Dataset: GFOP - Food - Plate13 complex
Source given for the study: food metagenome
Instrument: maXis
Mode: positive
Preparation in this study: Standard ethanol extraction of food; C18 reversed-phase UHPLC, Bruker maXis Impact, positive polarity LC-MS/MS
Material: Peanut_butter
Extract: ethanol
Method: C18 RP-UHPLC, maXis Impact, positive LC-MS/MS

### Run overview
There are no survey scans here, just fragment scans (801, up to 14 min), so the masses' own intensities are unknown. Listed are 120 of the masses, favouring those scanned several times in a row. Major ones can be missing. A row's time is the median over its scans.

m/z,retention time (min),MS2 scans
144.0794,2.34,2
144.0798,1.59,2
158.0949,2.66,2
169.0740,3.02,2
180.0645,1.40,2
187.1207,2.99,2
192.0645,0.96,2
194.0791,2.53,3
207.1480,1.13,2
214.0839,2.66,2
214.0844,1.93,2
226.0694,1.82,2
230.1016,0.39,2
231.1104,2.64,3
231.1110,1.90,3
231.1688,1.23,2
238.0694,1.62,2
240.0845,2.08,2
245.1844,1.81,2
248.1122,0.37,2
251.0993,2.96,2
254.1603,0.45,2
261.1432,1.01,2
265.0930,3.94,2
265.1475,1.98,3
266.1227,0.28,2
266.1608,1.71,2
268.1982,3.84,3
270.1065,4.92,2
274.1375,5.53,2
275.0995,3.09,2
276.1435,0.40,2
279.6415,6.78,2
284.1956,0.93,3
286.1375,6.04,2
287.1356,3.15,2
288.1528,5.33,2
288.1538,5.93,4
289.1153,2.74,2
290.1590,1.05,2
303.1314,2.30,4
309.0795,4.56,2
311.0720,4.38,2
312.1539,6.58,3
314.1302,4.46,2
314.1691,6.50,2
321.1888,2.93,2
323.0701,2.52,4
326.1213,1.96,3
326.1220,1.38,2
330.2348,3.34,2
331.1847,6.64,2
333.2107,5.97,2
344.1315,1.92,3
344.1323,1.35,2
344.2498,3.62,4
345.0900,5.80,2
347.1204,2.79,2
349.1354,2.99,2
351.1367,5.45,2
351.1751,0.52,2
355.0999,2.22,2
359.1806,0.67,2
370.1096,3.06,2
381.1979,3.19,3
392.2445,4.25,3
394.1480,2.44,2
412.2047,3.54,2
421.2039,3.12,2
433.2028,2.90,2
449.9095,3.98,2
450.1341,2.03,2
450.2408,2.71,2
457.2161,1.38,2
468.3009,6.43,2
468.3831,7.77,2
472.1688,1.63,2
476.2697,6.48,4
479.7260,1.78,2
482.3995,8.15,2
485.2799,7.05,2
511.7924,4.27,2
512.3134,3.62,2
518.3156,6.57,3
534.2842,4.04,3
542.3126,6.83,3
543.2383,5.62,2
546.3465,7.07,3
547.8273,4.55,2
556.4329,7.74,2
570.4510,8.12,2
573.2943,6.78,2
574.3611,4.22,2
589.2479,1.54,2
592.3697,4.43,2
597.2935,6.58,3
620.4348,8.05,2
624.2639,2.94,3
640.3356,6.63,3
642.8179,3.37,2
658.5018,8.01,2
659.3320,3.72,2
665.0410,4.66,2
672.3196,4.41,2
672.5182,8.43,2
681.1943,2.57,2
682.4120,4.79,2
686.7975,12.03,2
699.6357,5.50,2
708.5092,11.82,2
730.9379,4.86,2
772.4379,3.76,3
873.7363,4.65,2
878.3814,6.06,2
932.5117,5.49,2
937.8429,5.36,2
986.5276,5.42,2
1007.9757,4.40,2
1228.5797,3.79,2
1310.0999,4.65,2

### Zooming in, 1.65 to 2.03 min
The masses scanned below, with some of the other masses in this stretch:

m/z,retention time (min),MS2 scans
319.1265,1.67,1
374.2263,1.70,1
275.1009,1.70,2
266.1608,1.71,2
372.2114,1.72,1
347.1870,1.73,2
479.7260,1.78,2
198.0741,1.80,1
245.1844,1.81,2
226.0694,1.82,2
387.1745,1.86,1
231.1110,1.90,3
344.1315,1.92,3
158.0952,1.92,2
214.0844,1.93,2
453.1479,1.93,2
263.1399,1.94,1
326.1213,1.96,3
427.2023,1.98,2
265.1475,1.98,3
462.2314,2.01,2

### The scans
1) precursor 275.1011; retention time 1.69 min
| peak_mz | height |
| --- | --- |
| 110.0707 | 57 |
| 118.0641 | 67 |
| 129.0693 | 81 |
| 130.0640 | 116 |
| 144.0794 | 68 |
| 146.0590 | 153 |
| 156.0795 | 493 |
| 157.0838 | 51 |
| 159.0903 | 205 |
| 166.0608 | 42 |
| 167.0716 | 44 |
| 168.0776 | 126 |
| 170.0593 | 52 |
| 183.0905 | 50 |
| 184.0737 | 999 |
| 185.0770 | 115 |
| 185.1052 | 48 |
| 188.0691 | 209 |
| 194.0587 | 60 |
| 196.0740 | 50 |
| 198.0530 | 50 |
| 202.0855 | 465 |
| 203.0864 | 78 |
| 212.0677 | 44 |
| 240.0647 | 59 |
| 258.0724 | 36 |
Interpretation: Tentative formulas, best first: C14H15N2O4+ 0.89. Top candidate: [M+H]+ of C14H14N2O4. If C14H15N2O4+: peaks explained: 240.0647 C14H10NO3+, 212.0677 C13H10NO2+, 202.0855 C12H12NO2+, 198.0530 C12H8NO2+, 196.0740 C13H10NO+, 194.0587 C13H8NO+, 188.0691 C11H10NO2+, 185.1052 C12H13N2+, 183.0905 C12H11N2+, 170.0593 C11H8NO+, 159.0903 C10H11N2+, 156.0795 C11H10N+, 146.0590 C9H8NO+, 144.0794 C10H10N+, 130.0640 C9H8N+, 129.0693 C10H9+, 118.0641 C8H8N+. Losses from the precursor: C5H7NO3 to 146.0590.

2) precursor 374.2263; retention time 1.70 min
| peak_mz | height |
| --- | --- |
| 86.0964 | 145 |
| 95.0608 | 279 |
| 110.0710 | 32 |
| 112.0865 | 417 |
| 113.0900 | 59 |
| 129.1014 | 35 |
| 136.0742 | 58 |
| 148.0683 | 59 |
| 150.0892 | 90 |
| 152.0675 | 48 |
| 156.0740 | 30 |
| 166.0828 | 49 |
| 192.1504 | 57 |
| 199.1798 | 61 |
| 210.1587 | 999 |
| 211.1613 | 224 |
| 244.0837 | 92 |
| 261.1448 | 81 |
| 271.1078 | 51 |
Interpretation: Ion formula probably C17H32N3O6+. The call may need more than this one scan.
Peak formulas, by exact mass:
- 86.0964: C5H12N+
- 95.0608: C5H7N2+
- 112.0865: C5H10N3+
- 136.0742: C8H10NO+
- 150.0892: C9H12NO+
- 199.1798: C11H23N2O+
- 210.1587: C11H20N3O+

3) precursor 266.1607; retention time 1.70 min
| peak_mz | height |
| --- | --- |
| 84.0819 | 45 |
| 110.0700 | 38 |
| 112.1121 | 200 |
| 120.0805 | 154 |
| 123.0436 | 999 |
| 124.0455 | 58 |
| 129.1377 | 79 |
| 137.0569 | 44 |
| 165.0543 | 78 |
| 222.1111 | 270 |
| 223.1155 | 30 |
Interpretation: Tentative formulas, best first: C12H20N5O2+ 0.16. Fragments with one fitting formula: 129.1377 C7H17N2+, 112.1121 C7H14N+.

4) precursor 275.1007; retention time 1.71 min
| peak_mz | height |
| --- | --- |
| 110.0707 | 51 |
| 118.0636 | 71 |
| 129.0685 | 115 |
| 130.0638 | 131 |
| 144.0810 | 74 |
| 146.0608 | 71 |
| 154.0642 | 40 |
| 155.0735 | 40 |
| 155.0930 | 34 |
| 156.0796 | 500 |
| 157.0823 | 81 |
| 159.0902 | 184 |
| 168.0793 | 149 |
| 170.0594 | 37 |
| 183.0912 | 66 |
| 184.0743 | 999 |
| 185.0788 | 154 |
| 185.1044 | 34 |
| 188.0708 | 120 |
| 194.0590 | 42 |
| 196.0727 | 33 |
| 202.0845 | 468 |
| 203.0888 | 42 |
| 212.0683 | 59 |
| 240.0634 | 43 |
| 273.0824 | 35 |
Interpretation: Tentative formulas, best first: C14H15N2O4+ 0.83. Top candidate: [M+H]+ of C14H14N2O4. If C14H15N2O4+: assigned ions: 240.0634 C14H10NO3+, 212.0683 C13H10NO2+, 202.0845 C12H12NO2+, 194.0590 C13H8NO+, 188.0708 C11H10NO2+, 183.0912 C12H11N2+, 168.0793 C12H10N+, 159.0902 C10H11N2+, 156.0796 C11H10N+, 146.0608 C9H8NO+, 144.0810 C10H10N+, 130.0638 C9H8N+, 129.0685 C10H9+, 118.0636 C8H8N+.

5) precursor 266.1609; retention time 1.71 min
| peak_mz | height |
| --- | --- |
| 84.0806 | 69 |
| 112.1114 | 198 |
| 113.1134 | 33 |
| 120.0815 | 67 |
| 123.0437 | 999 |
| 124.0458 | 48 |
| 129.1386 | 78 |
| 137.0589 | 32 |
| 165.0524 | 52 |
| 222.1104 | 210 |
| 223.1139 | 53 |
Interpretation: Fragments with one fitting formula: 129.1386 C7H17N2+, 112.1114 C7H14N+, 84.0806 C5H10N+.

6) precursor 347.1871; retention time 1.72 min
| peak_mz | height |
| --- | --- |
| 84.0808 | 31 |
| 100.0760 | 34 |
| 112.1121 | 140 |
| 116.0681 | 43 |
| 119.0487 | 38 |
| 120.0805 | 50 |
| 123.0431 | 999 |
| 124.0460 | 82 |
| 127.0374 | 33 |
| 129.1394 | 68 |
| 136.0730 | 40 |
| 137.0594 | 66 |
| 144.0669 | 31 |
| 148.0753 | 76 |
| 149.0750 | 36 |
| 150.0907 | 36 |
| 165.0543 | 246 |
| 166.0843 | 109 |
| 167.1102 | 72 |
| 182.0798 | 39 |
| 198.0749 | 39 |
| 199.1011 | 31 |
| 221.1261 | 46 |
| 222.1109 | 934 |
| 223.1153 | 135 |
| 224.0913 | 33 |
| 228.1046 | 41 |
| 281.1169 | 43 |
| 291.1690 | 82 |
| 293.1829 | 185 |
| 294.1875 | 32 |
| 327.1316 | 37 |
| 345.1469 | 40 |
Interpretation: Fragments with one fitting formula: 129.1394 C7H17N2+, 112.1121 C7H14N+.

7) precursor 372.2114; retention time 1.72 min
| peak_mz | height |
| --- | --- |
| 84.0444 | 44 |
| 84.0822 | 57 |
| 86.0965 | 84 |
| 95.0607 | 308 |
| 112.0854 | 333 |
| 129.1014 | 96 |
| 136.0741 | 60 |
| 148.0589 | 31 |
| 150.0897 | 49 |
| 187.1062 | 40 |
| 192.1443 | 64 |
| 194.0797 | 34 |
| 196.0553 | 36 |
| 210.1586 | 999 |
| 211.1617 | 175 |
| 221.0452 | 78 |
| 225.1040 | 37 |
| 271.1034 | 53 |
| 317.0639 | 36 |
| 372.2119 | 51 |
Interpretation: C17H30N3O6+; most likely C17H29N3O6 as [M+H]+. No structure assigned.
Possible structures for C17H29N3O6 [M+H]+ (probability):
- CCCCCC(=O)NCCc1cncn1C1OC(CO)C(O)C(O)C1O (in silico): 0.13
- something else: 0.87
Peak formulas, by exact mass:
- 84.0444: C4H6NO+
- 84.0822: C5H10N+
- 86.0965: C5H12N+
- 95.0607: C5H7N2+
- 112.0854: C5H10N3+
- 129.1014: C6H13N2O+
- 136.0741: C8H10NO+
- 150.0897: C9H12NO+
- 187.1062: C8H15N2O3+
- 210.1586: C11H20N3O+
- 372.2119: C17H30N3O6+ (precursor)

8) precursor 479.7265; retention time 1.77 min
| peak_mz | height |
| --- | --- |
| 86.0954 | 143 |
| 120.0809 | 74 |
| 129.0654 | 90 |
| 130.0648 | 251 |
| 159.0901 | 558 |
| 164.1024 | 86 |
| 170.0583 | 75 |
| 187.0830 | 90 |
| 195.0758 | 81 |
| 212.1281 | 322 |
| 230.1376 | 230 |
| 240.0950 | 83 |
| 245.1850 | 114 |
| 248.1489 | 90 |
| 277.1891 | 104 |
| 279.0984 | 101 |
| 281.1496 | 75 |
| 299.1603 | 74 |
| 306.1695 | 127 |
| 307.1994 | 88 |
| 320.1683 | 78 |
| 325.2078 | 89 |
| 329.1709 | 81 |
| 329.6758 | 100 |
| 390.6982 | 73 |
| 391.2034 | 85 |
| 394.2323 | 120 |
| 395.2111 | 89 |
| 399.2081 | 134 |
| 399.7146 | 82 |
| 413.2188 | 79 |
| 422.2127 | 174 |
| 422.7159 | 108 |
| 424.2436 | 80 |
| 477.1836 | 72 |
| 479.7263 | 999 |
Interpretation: Fragments with one fitting formula: 86.0954 C5H12N+.

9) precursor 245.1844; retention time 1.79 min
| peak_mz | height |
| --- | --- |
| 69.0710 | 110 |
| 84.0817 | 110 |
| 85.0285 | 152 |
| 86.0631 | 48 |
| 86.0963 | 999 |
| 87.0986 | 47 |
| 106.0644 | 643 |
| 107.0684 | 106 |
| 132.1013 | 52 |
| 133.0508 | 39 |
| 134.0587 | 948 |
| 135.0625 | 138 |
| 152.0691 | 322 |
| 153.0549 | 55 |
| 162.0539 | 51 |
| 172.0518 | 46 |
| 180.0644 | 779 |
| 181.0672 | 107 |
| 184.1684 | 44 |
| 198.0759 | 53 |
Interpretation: C12H25N2O3+; most likely C12H24N2O3 as [M+H]+. No structure assigned. Class: Carboxylic acids and derivatives.
Peak formulas, by exact mass:
- 69.0710: C5H9+
- 84.0817: C5H10N+
- 85.0285: C4H5O2+
- 86.0963: C5H12N+
- 106.0644: C7H8N+
- 132.1013: C6H14NO2+
- 134.0587: C8H8NO+
- 184.1684: C11H22NO+

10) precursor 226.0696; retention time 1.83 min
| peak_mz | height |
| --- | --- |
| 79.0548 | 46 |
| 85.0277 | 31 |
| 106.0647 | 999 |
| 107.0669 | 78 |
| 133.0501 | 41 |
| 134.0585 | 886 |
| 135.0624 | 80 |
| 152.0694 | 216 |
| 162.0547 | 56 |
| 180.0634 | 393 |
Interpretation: Ion formula C10H12NO5+; adduct and structure open.
Peak formulas, by exact mass:
- 79.0548: C6H7+
- 106.0647: C7H8N+
- 133.0501: C5H9O4+
- 134.0585: C8H8NO+
- 152.0694: C8H10NO2+
- 162.0547: C9H8NO2+
- 180.0634: C9H10NO3+

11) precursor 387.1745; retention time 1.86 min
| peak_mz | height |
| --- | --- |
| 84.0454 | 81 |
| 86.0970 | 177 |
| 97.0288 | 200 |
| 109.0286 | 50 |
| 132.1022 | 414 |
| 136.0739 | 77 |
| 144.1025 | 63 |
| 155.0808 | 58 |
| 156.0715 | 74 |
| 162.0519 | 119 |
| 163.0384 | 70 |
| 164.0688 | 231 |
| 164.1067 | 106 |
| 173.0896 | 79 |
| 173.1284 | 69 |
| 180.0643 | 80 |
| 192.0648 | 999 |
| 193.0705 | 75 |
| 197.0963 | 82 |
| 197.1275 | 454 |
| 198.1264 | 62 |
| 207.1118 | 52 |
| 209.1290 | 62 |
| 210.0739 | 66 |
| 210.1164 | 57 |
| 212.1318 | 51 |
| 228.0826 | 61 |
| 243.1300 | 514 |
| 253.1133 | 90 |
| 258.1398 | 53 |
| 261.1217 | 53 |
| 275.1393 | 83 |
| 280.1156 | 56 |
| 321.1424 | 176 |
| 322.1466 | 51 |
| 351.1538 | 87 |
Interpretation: Ion formula probably C17H27N2O8+.
Peak formulas, by exact mass:
- 84.0454: C4H6NO+
- 86.0970: C5H12N+
- 97.0288: C5H5O2+
- 109.0286: C6H5O2+
- 132.1022: C6H14NO2+
- 136.0739: C8H10NO+
- 144.1025: C7H14NO2+
- 155.0808: C7H11N2O2+
- 163.0384: C9H7O3+
- 164.0688: C9H10NO2+
- 164.1067: C10H14NO+
- 173.0896: C7H13N2O3+
- 173.1284: C8H17N2O2+
- 180.0643: C9H10NO3+
- 192.0648: C10H10NO3+
- 197.0963: C14H13O+
- 197.1275: C10H17N2O2+
- 198.1264: C14H16N+
- 207.1118: C11H15N2O2+
- 209.1290: C11H17N2O2+
- 210.0739: C10H12NO4+
- 243.1300: C11H19N2O4+
- 261.1217: C14H17N2O3+
- 275.1393: C15H19N2O3+
- 280.1156: C14H18NO5+
- 321.1424: C16H21N2O5+
- 351.1538: C17H23N2O6+

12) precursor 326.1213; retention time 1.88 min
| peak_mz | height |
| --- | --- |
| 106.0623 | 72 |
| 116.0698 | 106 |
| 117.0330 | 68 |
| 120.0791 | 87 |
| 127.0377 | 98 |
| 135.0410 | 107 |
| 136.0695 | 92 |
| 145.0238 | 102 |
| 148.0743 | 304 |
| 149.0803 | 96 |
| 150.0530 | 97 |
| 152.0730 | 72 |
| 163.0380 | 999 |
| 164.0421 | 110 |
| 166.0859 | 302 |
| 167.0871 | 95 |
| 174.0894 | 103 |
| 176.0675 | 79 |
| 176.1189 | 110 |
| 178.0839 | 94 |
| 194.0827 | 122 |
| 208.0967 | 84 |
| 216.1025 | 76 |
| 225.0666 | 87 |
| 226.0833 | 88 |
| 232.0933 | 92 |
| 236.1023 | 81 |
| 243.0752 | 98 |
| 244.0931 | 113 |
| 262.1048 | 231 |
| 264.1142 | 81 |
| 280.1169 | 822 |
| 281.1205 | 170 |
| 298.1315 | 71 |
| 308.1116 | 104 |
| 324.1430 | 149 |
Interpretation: C15H20NO7+; most likely C15H19NO7 as [M+H]+. No structure assigned.
Peak formulas, by exact mass:
- 116.0698: C5H10NO2+
- 117.0330: C8H5O+
- 120.0791: C8H10N+
- 127.0377: C6H7O3+
- 148.0743: C9H10NO+
- 150.0530: C8H8NO2+
- 163.0380: C9H7O3+
- 166.0859: C9H12NO2+
- 174.0894: C11H12NO+
- 178.0839: C10H12NO2+
- 208.0967: C11H14NO3+
- 216.1025: C13H14NO2+
- 226.0833: C14H12NO2+
- 262.1048: C14H16NO4+
- 280.1169: C14H18NO5+
- 308.1116: C15H18NO6+

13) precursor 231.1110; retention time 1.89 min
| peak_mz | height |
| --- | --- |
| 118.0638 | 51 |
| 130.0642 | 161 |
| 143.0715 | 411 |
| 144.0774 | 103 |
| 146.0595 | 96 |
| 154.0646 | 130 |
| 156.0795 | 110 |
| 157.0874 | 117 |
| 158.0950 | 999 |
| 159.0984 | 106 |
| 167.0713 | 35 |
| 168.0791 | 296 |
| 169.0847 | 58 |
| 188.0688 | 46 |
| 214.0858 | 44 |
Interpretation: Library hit: Tetrahydroharman-3-carboxylic acid; C13H14N2O2; [M+H]+; c12[nH]c3ccccc3c1CC(C(=O)O)NC2C. Stereochemistry is not determined. Class: Harmala alkaloids.
Peak formulas, by exact mass:
- 118.0638: C8H8N+
- 130.0642: C9H8N+ indolylmethyl (quinolinium)
- 146.0595: C9H8NO+
- 154.0646: C11H8N+
- 156.0795: C11H10N+
- 158.0950: C11H12N+
- 168.0791: C12H10N+
- 188.0688: C11H10NO2+
- 214.0858: C13H12NO2+

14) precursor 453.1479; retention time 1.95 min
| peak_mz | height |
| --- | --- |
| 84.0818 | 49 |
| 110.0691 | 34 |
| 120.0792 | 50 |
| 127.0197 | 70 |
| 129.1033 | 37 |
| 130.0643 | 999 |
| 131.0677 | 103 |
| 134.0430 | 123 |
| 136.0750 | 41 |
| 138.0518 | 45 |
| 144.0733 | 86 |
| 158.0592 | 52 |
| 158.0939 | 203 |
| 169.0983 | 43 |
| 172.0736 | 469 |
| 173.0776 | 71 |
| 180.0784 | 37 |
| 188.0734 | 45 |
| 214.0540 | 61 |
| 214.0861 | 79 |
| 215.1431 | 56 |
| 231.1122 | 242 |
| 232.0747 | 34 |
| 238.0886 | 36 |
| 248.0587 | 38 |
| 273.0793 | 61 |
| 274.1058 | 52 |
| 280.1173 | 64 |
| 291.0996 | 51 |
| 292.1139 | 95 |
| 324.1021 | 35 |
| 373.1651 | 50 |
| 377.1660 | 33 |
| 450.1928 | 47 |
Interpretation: C20H25N2O10+; most likely C20H24N2O10 as [M+H]+. No structure assigned.
Possible structures for C20H24N2O10 [M+H]+ (probability):
- O=C(O)CC(NC(=O)Cc1c[nH]c2ccccc12)C(=O)OC1OC(CO)C(O)C(O)C1O: 0.16
- O=C(Cc1c[nH]c2ccccc12)NC(CC(=O)OC1OC(CO)C(O)C(O)C1O)C(=O)O (in silico): 0.03
- something else: 0.81
Peak formulas, by exact mass:
- 84.0818: C5H10N+
- 120.0792: C8H10N+
- 130.0643: C9H8N+
- 134.0430: C4H8NO4+
- 136.0750: C8H10NO+
- 158.0592: C10H8NO+
- 158.0939: C11H12N+
- 172.0736: C11H10NO+
- 214.0540: C5H12NO8+
- 214.0861: C13H12NO2+
- 215.1431: C15H19O+
- 231.1122: C13H15N2O2+
- 273.0793: C8H17O10+
- 274.1058: C15H16NO4+
- 280.1173: C14H18NO5+

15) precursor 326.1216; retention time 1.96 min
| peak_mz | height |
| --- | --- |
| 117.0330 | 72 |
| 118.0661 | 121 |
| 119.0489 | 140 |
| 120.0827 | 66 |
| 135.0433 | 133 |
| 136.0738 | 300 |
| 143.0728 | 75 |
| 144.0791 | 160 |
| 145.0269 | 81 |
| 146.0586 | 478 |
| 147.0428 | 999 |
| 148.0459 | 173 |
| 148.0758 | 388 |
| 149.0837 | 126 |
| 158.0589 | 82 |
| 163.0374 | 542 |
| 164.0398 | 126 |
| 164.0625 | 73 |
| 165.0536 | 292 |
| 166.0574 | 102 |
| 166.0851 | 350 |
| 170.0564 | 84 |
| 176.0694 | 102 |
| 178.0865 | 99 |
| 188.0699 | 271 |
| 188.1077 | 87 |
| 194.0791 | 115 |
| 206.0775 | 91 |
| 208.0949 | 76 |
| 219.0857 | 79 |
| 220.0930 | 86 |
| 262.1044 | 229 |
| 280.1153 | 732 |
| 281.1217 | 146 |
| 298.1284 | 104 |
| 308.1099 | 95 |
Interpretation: C15H20NO7+; most likely C15H19NO7 as [M+H]+. No structure assigned.
Possible structures for C15H21NO8 [M+H-H2O]+ (probability):
- N-Fructosyl tyrosine, O=C(O)C(Cc1ccc(O)cc1)NCC1(O)OC(CO)C(O)C1O: 0.07
- O=C(O)C(Cc1ccc(O)cc1)NCC(=O)C(O)C(O)C(O)CO: 0.06
- N-(1-deoxy-fructopyranos-1-yl)-tyrosine betaine, O=C(O)C(Cc1ccc(O)cc1)NCC1(O)OCC(O)C(O)C1O: 0.06
- something else: 0.81
Peak formulas, by exact mass:
- 117.0330: C8H5O+
- 118.0661: C8H8N+
- 119.0489: C8H7O+
- 135.0433: C8H7O2+
- 136.0738: C8H10NO+
- 144.0791: C10H10N+
- 145.0269: C9H5O2+
- 146.0586: C9H8NO+
- 147.0428: C9H7O2+
- 148.0758: C9H10NO+
- 158.0589: C10H8NO+
- 163.0374: C9H7O3+
- 165.0536: C9H9O3+
- 166.0851: C9H12NO2+
- 176.0694: C10H10NO2+
- 178.0865: C10H12NO2+
- 188.0699: C11H10NO2+
- 188.1077: C12H14NO+
- 194.0791: C10H12NO3+
- 208.0949: C11H14NO3+
- 219.0857: C9H15O6+
- 262.1044: C14H16NO4+
- 280.1153: C14H18NO5+
- 298.1284: C14H20NO6+
- 308.1099: C15H18NO6+

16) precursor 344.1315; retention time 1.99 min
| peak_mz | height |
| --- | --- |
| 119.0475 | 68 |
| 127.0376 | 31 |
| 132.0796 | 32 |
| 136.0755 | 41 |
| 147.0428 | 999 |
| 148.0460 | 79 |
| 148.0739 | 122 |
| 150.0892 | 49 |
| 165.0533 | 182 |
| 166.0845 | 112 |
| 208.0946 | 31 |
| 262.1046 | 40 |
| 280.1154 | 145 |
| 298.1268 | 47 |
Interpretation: Tentatively Coumaroyl Hexoside, O=C(C=Cc1ccc(O)cc1)OC1OC(CO)C(O)C(O)C1O or a related isomer (C15H18O8, [M+NH4]+). Class: Cinnamic acids and derivatives.
Peak formulas, by exact mass:
- 119.0475: C8H7O+
- 147.0428: C9H7O2+
- 150.0892: C9H12NO+
- 165.0533: C9H9O3+
- 166.0845: C9H12NO2+
- 262.1046: C14H16NO4+
- 280.1154: C14H18NO5+
- 298.1268: C14H20NO6+

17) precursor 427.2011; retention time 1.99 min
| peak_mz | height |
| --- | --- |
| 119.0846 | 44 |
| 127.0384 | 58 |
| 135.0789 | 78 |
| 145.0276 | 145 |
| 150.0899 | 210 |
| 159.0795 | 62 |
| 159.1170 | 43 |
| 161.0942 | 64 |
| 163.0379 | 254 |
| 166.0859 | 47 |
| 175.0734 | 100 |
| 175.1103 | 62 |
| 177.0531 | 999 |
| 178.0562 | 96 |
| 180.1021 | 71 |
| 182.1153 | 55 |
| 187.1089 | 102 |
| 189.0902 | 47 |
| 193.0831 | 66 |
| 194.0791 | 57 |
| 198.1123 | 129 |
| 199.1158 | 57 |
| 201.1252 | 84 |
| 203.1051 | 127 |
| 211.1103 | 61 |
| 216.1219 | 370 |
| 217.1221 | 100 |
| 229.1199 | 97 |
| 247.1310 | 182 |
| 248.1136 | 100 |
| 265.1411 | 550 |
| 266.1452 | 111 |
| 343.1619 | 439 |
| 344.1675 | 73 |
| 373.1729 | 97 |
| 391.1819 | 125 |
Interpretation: C20H31N2O8+; most likely C20H30N2O8 as [M+H]+. No structure assigned. A better scan would help confirm this.
Possible structures for C20H30N2O8 [M+H]+ (probability):
- COc1cc(C=CC(=O)NCCCCNCC(=O)C(O)C(O)C(O)CO)ccc1O (in silico): 0.17
- something else: 0.83
Peak formulas, by exact mass:
- 119.0846: C9H11+
- 127.0384: C6H7O3+
- 135.0789: C9H11O+
- 145.0276: C9H5O2+
- 150.0899: C9H12NO+
- 159.0795: C11H11O+
- 159.1170: C12H15+
- 161.0942: C11H13O+
- 163.0379: C9H7O3+
- 166.0859: C9H12NO2+
- 175.0734: C11H11O2+
- 175.1103: C12H15O+
- 177.0531: C10H9O3+
- 180.1021: C10H14NO2+
- 182.1153: C10H16NO2+
- 187.1089: C13H15O+
- 189.0902: C12H13O2+
- 194.0791: C10H12NO3+
- 198.1123: C10H16NO3+
- 201.1252: C14H17O+
- 203.1051: C13H15O2+
- 211.1103: C15H15O+
- 216.1219: C10H18NO4+
- 217.1221: C14H17O2+
- 229.1199: C15H17O2+
- 247.1310: C15H19O3+
- 248.1136: C10H18NO6+
- 343.1619: C19H23N2O4+
- 373.1729: C20H25N2O5+
- 391.1819: C20H27N2O6+

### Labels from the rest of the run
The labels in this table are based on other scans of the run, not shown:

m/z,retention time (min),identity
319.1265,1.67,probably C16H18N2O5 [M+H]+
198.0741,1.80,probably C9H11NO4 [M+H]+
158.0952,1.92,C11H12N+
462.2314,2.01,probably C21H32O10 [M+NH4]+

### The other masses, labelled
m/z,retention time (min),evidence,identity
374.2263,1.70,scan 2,tentatively C17H32N3O6+
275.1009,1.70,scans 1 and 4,no label
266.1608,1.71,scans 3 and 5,no label
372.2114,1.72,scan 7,probably C17H29N3O6 [M+H]+
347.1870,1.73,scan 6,no label
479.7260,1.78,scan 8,no label
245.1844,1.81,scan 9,probably C12H24N2O3 [M+H]+
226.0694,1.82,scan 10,C10H12NO5+
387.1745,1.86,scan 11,tentatively C17H27N2O8+
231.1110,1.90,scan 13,"putatively Tetrahydroharman-3-carboxylic acid, C13H14N2O2 [M+H]+"
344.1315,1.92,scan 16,"tentatively Coumaroyl Hexoside or an isomer, C15H18O8 [M+NH4]+"
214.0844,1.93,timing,probably [M+H-NH3]+ of the molecule that gives 231.1110 (putatively Tetrahydroharman-3-carboxylic acid)
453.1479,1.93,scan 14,probably C20H24N2O10 [M+H]+
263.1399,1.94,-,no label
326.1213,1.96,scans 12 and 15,probably C15H19NO7 [M+H]+
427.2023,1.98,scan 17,probably C20H30N2O8 [M+H]+
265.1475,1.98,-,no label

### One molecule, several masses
- At 1.90 min, 2 masses probably come from one molecule, putatively Tetrahydroharman-3-carboxylic acid (C13H14N2O2): 231.1110 [M+H]+ and 214.0844 [M+H-NH3]+.